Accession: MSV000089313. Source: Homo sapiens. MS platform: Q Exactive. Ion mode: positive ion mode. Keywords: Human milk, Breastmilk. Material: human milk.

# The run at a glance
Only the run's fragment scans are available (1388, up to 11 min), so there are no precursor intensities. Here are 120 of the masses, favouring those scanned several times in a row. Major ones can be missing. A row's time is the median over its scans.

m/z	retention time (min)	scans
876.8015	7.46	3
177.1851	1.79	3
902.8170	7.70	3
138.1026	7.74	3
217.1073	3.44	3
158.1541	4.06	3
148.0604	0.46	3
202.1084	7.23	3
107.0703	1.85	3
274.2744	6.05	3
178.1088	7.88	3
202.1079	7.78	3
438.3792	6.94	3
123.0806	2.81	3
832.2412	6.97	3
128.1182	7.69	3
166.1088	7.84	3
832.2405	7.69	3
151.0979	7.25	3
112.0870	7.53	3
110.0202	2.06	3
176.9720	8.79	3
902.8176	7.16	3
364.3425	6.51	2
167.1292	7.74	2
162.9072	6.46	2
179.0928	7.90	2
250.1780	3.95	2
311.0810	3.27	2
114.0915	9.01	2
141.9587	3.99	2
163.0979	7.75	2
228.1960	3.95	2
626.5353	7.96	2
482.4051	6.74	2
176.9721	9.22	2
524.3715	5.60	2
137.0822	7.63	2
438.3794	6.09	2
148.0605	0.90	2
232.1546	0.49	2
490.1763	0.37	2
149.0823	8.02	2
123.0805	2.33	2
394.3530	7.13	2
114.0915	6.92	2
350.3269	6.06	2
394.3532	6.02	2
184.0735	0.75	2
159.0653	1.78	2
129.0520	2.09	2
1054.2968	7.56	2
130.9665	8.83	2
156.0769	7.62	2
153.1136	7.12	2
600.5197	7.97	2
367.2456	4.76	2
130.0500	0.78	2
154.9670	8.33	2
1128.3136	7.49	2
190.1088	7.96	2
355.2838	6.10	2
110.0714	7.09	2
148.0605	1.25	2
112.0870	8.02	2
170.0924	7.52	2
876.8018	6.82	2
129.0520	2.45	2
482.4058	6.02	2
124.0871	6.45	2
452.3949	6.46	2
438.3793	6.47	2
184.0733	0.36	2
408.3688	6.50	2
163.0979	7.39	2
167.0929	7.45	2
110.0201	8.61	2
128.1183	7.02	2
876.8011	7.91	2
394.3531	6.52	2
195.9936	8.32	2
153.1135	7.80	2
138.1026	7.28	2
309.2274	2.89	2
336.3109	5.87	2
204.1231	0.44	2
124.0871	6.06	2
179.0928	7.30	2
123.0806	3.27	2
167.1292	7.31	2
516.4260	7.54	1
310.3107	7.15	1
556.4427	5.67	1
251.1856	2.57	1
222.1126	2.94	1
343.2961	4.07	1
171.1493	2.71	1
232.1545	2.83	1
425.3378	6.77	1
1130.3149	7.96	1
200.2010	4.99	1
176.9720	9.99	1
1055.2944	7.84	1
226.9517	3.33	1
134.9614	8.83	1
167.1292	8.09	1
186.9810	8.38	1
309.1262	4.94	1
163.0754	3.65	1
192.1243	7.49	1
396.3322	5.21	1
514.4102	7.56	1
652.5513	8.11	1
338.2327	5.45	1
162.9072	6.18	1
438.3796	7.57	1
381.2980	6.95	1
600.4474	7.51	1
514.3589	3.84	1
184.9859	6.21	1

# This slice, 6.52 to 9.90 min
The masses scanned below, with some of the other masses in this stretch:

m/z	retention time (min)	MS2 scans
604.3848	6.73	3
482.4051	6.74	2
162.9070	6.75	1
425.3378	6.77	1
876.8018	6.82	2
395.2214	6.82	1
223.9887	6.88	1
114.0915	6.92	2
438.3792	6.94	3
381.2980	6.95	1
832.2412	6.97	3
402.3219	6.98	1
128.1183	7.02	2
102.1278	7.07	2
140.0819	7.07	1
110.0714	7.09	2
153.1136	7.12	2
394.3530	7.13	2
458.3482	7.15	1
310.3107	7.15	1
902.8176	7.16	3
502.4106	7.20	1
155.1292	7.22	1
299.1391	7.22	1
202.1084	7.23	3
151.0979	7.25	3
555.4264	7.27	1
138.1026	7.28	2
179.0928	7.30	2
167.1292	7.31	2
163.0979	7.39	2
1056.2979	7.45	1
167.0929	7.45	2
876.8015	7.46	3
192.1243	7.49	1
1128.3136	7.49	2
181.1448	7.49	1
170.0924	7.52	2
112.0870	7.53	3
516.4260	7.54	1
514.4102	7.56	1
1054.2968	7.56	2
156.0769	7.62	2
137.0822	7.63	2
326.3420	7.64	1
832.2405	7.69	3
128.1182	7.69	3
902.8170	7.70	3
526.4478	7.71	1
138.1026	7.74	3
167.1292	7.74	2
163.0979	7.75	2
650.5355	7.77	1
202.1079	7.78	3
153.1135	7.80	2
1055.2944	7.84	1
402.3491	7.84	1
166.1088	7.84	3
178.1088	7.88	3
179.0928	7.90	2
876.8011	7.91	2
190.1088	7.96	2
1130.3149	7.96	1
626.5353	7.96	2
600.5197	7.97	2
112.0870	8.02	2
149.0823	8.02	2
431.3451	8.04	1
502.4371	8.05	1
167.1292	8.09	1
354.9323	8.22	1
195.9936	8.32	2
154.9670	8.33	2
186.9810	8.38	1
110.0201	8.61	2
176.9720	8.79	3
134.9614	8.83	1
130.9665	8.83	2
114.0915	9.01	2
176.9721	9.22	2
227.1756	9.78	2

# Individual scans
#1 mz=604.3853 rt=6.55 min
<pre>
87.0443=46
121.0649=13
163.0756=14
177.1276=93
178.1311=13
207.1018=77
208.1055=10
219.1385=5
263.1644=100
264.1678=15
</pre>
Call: [M+NH4]+ of C34H50O8, probably Cc1cc(CCC(=O)OCCOCCOCCOC(=O)CCc2cc(C)c(O)c(C(C)(C)C)c2)cc(C(C)(C)C)c1O. (p = 0.85). Class: Benzene and substituted derivatives.
Chance of each structure for C34H50O8 [M+NH4]+: Cc1cc(CCC(=O)OCCOCCOCCOC(=O)CCc2cc(C)c(O)c(C(C)(C)C)c2)cc(C(C)(C)C)c1O: 85%; none of these: 15%
Peak formulas, by exact mass: 87.0443 C4H7O2+; 121.0649 C8H9O+; 163.0756 C10H11O2+; 177.1276 C12H17O+ (piece *Cc1cc(C)c(O)c(C(C)(C)C)c1); 207.1018 C12H15O3+; 219.1385 C14H19O2+ (piece *C(=O)CCc1cc(C)c(O)c(C(C)(C)C)c1); 263.1644 C16H23O3+ (piece *CCOC(=O)CCc1cc(C)c(O)c(C(C)(C)C)c1)

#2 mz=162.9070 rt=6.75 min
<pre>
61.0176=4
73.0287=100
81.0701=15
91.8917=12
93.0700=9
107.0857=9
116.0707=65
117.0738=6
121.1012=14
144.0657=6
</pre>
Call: No annotation.

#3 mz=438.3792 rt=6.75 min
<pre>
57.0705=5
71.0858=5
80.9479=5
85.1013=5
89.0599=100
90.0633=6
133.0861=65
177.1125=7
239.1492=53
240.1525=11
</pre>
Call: C23H52NO6+; most likely C23H48O6 as [M+NH4]+. No structure assigned. (p = 0.88). Class: Organooxygen compounds.
Chance of each structure for C23H48O6 [M+NH4]+: 2-[2-[2-[2-(2-tridecoxyethoxy)ethoxy]ethoxy]ethoxy]ethanol, CCCCCCCCCCCCCOCCOCCOCCOCCOCCO: 13%; CCCCCCCCCCCC(C)OCCOCCOCCOCCOCCO (in silico): 8%; CCCCCCCC(CCCCC)OCCOCCOCCOCCOCCO: 3%; none of these: 76%
Peak formulas, by exact mass: 57.0705 C4H9+; 71.0858 C5H11+; 85.1013 C6H13+; 239.1492 C10H23O6+

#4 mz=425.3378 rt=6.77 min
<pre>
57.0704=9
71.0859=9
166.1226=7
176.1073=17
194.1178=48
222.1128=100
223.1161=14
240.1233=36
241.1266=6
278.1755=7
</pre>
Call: C24H45N2O4+; most likely C24H41NO4 as [M+NH4]+. No structure assigned. (p = 0.94).
Peak formulas, by exact mass: 57.0704 C4H9+; 71.0859 C5H11+; 166.1226 C10H16NO+; 176.1073 C11H14NO+; 194.1178 C11H16NO2+; 222.1128 C12H16NO3+; 240.1233 C12H18NO4+

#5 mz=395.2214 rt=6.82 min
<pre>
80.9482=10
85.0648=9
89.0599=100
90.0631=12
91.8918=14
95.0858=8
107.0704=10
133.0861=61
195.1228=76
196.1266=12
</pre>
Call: By mass alone: 133.0861 C6H13O3+, 107.0704 C4H11O3+, 95.0858 C7H11+, 89.0599 C4H9O2+, 85.0648 C5H9O+. Candidate ion formulas, none certain: C17H35N2O6S+, score 0.37.

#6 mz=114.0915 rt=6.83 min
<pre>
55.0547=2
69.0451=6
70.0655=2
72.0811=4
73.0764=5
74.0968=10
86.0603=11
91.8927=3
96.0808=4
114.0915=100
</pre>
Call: C6H12NO+; most likely C6H11NO as [M+H]+. No structure assigned. (p = 0.77).
Chance of each structure for C6H11NO [M+H]+: Caprolactam, OC1=NCCCCC1: 23%; 4-(ethylamino)but-3-en-2-one, CCNC=CC(C)=O: 11%; 4-iminohexan-2-one, CCC(=N)CC(C)=O: 8%; none of these: 58%
Peak formulas, by exact mass: 55.0547 C4H7+; 70.0655 C4H8N+; 72.0811 C4H10N+; 86.0603 C4H8NO+; 96.0808 C6H10N+; 114.0915 C6H12NO+ (precursor)

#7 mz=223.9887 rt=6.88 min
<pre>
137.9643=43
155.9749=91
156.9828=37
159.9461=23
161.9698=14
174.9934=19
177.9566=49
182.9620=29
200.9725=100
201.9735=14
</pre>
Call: Likely inorganic or metal-containing ion. (p = 0.80)

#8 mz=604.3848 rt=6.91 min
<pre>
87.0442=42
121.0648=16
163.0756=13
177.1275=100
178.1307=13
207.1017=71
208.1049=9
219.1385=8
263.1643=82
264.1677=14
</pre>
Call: [M+NH4]+ of C34H50O8, probably Cc1cc(CCC(=O)OCCOCCOCCOC(=O)CCc2cc(C)c(O)c(C(C)(C)C)c2)cc(C(C)(C)C)c1O. (p = 0.85). Class: Benzene and substituted derivatives.
Chance of each structure for C34H50O8 [M+NH4]+: Cc1cc(CCC(=O)OCCOCCOCCOC(=O)CCc2cc(C)c(O)c(C(C)(C)C)c2)cc(C(C)(C)C)c1O: 85%; none of these: 15%
Peak formulas, by exact mass: 87.0442 C4H7O2+; 121.0648 C8H9O+; 163.0756 C10H11O2+; 177.1275 C12H17O+ (piece *Cc1cc(C)c(O)c(C(C)(C)C)c1); 207.1017 C12H15O3+; 219.1385 C14H19O2+ (piece *C(=O)CCc1cc(C)c(O)c(C(C)(C)C)c1); 263.1643 C16H23O3+ (piece *CCOC(=O)CCc1cc(C)c(O)c(C(C)(C)C)c1)

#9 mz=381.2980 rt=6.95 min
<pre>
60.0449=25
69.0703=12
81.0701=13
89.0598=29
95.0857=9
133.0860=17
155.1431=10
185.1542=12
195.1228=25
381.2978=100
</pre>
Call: C21H42NaO4+; most likely C21H42O4 as [M+Na]+. No structure assigned. This ion alone may not settle the call. (p = 0.91).
Peak formulas, by exact mass: 69.0703 C5H9+; 81.0701 C6H9+; 95.0857 C7H11+; 155.1431 C10H19O+; 185.1542 C11H21O2+; 381.2978 C21H42NaO4+ (precursor)

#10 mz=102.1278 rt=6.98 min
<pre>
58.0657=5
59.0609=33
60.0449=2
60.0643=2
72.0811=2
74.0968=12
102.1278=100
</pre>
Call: Composition C6H16N+; not identified further.

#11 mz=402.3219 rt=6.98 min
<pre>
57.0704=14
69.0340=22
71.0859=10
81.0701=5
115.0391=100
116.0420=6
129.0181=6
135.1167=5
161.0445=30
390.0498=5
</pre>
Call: Composition C22H44NO5+; not identified further. (p = 1.00).
Peak formulas, by exact mass: 57.0704 C4H9+; 69.0340 C4H5O+; 71.0859 C5H11+; 81.0701 C6H9+; 115.0391 C5H7O3+; 129.0181 C5H5O4+; 135.1167 C10H15+; 161.0445 C6H9O5+

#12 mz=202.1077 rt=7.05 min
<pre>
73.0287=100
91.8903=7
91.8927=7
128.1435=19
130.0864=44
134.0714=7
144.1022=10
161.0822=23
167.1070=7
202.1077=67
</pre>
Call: Composition C9H16NO4+; not identified further. This scan alone may not settle the call. (p = 0.98).
Peak formulas, by exact mass: 73.0287 C3H5O2+; 130.0864 C6H12NO2+; 144.1022 C7H14NO2+; 202.1077 C9H16NO4+ (precursor)

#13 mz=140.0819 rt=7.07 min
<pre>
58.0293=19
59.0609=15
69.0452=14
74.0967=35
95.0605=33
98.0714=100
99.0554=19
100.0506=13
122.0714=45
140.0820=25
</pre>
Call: C6H10N3O+; most likely C6H9N3O as [M+H]+. No structure assigned. (p = 0.81).
Peak formulas, by exact mass: 58.0293 C2H4NO+; 59.0609 C2H7N2+; 69.0452 C3H5N2+; 95.0605 C5H7N2+; 98.0714 C4H8N3+; 99.0554 C4H7N2O+; 100.0506 C3H6N3O+; 122.0714 C6H8N3+; 140.0820 C6H10N3O+ (precursor)

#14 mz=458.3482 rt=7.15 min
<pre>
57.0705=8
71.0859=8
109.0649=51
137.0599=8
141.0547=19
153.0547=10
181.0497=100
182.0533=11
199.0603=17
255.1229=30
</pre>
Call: Composition C25H48NO6+; not identified further. (p = 0.94).
Peak formulas, by exact mass: 57.0705 C4H9+; 71.0859 C5H11+; 109.0649 C7H9O+; 137.0599 C8H9O2+; 141.0547 C7H9O3+; 153.0547 C8H9O3+; 181.0497 C9H9O4+; 199.0603 C9H11O5+

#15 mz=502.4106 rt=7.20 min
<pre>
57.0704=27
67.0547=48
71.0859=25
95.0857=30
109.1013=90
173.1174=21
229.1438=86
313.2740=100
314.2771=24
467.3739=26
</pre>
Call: Tentative composition C28H56NO6+.
Peak formulas, by exact mass: 57.0704 C4H9+; 67.0547 C5H7+; 71.0859 C5H11+; 95.0857 C7H11+; 109.1013 C8H13+; 173.1174 C9H17O3+; 229.1438 C12H21O4+; 313.2740 C19H37O3+; 467.3739 C28H51O5+

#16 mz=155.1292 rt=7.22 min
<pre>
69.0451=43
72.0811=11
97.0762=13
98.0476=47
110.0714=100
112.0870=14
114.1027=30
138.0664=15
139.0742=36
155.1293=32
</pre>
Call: Composition C7H15N4+; not identified further. (p = 0.99).
Peak formulas, by exact mass: 69.0451 C3H5N2+; 72.0811 C4H10N+; 97.0762 C5H9N2+; 110.0714 C5H8N3+; 112.0870 C5H10N3+; 114.1027 C5H12N3+; 155.1293 C7H15N4+ (precursor)

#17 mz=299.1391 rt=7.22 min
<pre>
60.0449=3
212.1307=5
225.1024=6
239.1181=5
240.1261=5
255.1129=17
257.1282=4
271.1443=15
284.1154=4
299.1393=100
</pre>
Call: Tentative composition C17H19N2O3+. (p = 0.52).
Peak formulas, by exact mass: 60.0449 C2H6NO+; 212.1307 C14H16N2+•; 225.1024 C14H13N2O+; 239.1181 C15H15N2O+; 240.1261 C15H16N2O+•; 255.1129 C15H15N2O2+; 257.1282 C15H17N2O2+; 271.1443 C16H19N2O2+; 284.1154 C16H16N2O3+•; 299.1393 C17H19N2O3+ (precursor)

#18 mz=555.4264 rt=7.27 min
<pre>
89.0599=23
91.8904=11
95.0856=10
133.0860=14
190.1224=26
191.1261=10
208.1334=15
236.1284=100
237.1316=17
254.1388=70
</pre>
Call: By mass alone: 133.0860 C6H13O3+, 95.0856 C7H11+, 89.0599 C4H9O2+.

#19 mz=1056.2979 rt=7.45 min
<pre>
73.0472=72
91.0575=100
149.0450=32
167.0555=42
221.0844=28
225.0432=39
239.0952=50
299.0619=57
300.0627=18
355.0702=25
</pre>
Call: Likely siloxane background ion. (p = 0.95)

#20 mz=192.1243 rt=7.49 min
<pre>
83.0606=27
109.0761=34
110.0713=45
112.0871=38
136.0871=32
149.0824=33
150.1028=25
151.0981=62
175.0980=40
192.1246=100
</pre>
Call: Composition C9H14N5+; not identified further. (p = 1.00).
Peak formulas, by exact mass: 83.0606 C4H7N2+; 109.0761 C6H9N2+; 110.0713 C5H8N3+; 112.0871 C5H10N3+; 136.0871 C7H10N3+; 149.0824 C7H9N4+; 150.1028 C8H12N3+; 151.0981 C7H11N4+; 175.0980 C9H11N4+; 192.1246 C9H14N5+ (precursor)

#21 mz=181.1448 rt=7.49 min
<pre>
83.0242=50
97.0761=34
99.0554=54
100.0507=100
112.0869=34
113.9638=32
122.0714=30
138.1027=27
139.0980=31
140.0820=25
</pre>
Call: Tentative composition C9H17N4+. The call may need more than this one scan. (p = 0.83).
Peak formulas, by exact mass: 97.0761 C5H9N2+; 112.0869 C5H10N3+; 122.0714 C6H8N3+; 138.1027 C7H12N3+; 139.0980 C6H11N4+

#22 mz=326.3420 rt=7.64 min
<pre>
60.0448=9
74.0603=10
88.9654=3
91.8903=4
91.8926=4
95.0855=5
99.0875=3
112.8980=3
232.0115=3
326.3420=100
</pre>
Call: Composition C21H44NO+; not identified further. This scan alone may not settle the call.

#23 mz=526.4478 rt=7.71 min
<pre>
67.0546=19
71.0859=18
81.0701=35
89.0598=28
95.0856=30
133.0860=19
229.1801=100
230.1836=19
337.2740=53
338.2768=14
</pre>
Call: [M+NH4]+ of DG 10:0_18:2, C31H56O5 (rule-based lipid annotation).
Peak formulas, by exact mass: 67.0546 C5H7+; 71.0859 C5H11+; 81.0701 C6H9+; 95.0856 C7H11+; 229.1801 C13H25O3+; 337.2740 C21H37O3+

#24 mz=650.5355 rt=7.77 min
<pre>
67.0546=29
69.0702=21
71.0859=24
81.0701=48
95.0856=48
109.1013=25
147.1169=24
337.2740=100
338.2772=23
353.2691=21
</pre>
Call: Composition C39H72NO6+; not identified further. (p = 0.97). Class: Glycerolipids.
Peak formulas, by exact mass: 67.0546 C5H7+; 69.0702 C5H9+; 71.0859 C5H11+; 81.0701 C6H9+; 95.0856 C7H11+; 109.1013 C8H13+; 147.1169 C11H15+; 337.2740 C21H37O3+; 353.2691 C21H37O4+

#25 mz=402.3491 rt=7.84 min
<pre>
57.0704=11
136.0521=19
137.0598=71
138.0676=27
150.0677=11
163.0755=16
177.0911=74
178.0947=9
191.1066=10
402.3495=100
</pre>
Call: By mass alone: 137.0598 C8H9O2+.

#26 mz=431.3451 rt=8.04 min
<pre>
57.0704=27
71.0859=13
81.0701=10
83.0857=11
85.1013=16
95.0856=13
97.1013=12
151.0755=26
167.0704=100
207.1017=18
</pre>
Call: By mass alone: 167.0704 C9H11O3+, 151.0755 C9H11O2+, 97.1013 C7H13+, 95.0856 C7H11+, 85.1013 C6H13+, 83.0857 C6H11+, 81.0701 C6H9+, 71.0859 C5H11+, 57.0704 C4H9+.

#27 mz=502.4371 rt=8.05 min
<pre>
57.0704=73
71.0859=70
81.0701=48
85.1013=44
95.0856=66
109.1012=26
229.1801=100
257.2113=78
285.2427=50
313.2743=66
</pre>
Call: By mass alone: 109.1012 C8H13+, 95.0856 C7H11+, 85.1013 C6H13+, 81.0701 C6H9+, 71.0859 C5H11+.

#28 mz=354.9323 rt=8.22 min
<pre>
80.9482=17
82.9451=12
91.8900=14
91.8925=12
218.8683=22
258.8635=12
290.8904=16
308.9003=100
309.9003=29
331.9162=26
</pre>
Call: Likely inorganic or metal-containing ion. (p = 0.80)

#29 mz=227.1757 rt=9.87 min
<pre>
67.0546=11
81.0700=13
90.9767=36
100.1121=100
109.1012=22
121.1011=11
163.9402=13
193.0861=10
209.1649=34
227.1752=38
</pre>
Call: Tentative composition C12H23N2O2+. (p = 0.86).
Chance of each structure for C12H22N2O2 [M+H]+: 1,8-diazacyclotetradecane-2,7-dione, O=C1CCCCC(=O)NCCCCCCN1: 14%; 3-(2-methylbutyl)-6-propan-2-ylpiperazine-2,5-dione, CCC(C)CC1NC(=O)C(C(C)C)NC1=O: 4%; 3-pentyl-6-propan-2-ylpiperazine-2,5-dione, CCCCCC1NC(=O)C(C(C)C)NC1=O: 4%; none of these: 78%
Peak formulas, by exact mass: 67.0546 C5H7+; 81.0700 C6H9+; 100.1121 C6H14N+; 109.1012 C8H13+; 121.1011 C9H13+; 209.1649 C12H21N2O+; 227.1752 C12H23N2O2+ (precursor)

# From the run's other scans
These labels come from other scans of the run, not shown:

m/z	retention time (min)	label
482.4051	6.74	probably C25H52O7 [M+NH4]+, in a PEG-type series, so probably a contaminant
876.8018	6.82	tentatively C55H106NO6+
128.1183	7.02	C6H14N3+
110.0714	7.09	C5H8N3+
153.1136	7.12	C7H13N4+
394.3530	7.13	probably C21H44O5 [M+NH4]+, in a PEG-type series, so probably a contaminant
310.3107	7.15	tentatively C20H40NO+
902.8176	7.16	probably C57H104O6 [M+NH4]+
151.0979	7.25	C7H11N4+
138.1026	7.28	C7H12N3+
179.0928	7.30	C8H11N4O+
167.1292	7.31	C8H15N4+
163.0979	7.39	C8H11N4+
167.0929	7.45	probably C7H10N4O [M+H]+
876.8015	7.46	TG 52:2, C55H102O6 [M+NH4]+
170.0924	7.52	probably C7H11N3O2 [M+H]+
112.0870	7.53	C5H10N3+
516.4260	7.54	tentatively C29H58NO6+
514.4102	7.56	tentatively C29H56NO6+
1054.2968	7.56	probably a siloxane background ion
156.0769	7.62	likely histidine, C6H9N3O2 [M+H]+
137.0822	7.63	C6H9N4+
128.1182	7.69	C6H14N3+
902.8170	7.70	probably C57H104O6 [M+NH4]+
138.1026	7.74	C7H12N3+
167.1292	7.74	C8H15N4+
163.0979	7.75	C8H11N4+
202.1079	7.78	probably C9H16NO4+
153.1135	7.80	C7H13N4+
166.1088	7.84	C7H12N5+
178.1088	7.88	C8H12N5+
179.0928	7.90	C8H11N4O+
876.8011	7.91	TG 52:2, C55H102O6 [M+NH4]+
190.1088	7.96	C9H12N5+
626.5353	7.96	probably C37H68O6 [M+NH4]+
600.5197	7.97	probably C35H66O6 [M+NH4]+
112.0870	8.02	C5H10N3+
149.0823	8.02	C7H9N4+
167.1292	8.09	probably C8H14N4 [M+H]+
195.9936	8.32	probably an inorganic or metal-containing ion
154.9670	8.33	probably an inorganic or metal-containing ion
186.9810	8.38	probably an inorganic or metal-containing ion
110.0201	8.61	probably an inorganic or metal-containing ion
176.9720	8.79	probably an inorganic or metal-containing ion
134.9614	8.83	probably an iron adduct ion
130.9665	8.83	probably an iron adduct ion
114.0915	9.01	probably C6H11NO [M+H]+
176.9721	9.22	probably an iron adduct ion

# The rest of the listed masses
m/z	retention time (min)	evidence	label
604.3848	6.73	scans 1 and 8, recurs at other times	likely Cc1cc(CCC(=O)OCCOCCOCCOC(=O)CCc2cc(C)c(O)c(C(C)(C)C)c2)cc(C(C)(C)C)c1O, C34H50O8 [M+NH4]+, usually a lab contaminant (perhaps background, or a peak's tail)
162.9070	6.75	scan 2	unknown
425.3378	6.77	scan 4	probably C24H41NO4 [M+NH4]+
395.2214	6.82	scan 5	unknown
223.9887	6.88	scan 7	probably an inorganic or metal-containing ion
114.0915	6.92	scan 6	probably C6H11NO [M+H]+
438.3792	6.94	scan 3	probably C23H48O6 [M+NH4]+, in a PEG-type series, so probably a contaminant
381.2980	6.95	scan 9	probably C21H42O4 [M+Na]+
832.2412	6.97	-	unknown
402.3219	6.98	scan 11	C22H44NO5+
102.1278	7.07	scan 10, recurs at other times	probably C6H16N+ (perhaps background, or a peak's tail)
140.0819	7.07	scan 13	probably C6H9N3O [M+H]+
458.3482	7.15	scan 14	C25H48NO6+
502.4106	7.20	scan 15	tentatively C28H56NO6+
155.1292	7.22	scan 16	C7H15N4+
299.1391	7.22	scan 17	tentatively C17H19N2O3+
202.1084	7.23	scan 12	probably C9H16NO4+
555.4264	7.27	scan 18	unknown
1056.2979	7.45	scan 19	probably a siloxane background ion
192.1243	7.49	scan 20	C9H14N5+
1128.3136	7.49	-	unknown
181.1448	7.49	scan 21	tentatively C9H17N4+
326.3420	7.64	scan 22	probably C21H44NO+
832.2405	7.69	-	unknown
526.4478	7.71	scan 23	DG 10:0_18:2, C31H56O5 [M+NH4]+
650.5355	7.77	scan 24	C39H72NO6+
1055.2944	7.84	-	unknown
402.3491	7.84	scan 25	unknown
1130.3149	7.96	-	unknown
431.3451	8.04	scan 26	unknown
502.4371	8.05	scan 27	unknown
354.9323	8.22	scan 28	probably an inorganic or metal-containing ion
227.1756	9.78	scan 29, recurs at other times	tentatively C12H23N2O2+ (perhaps background, or a peak's tail)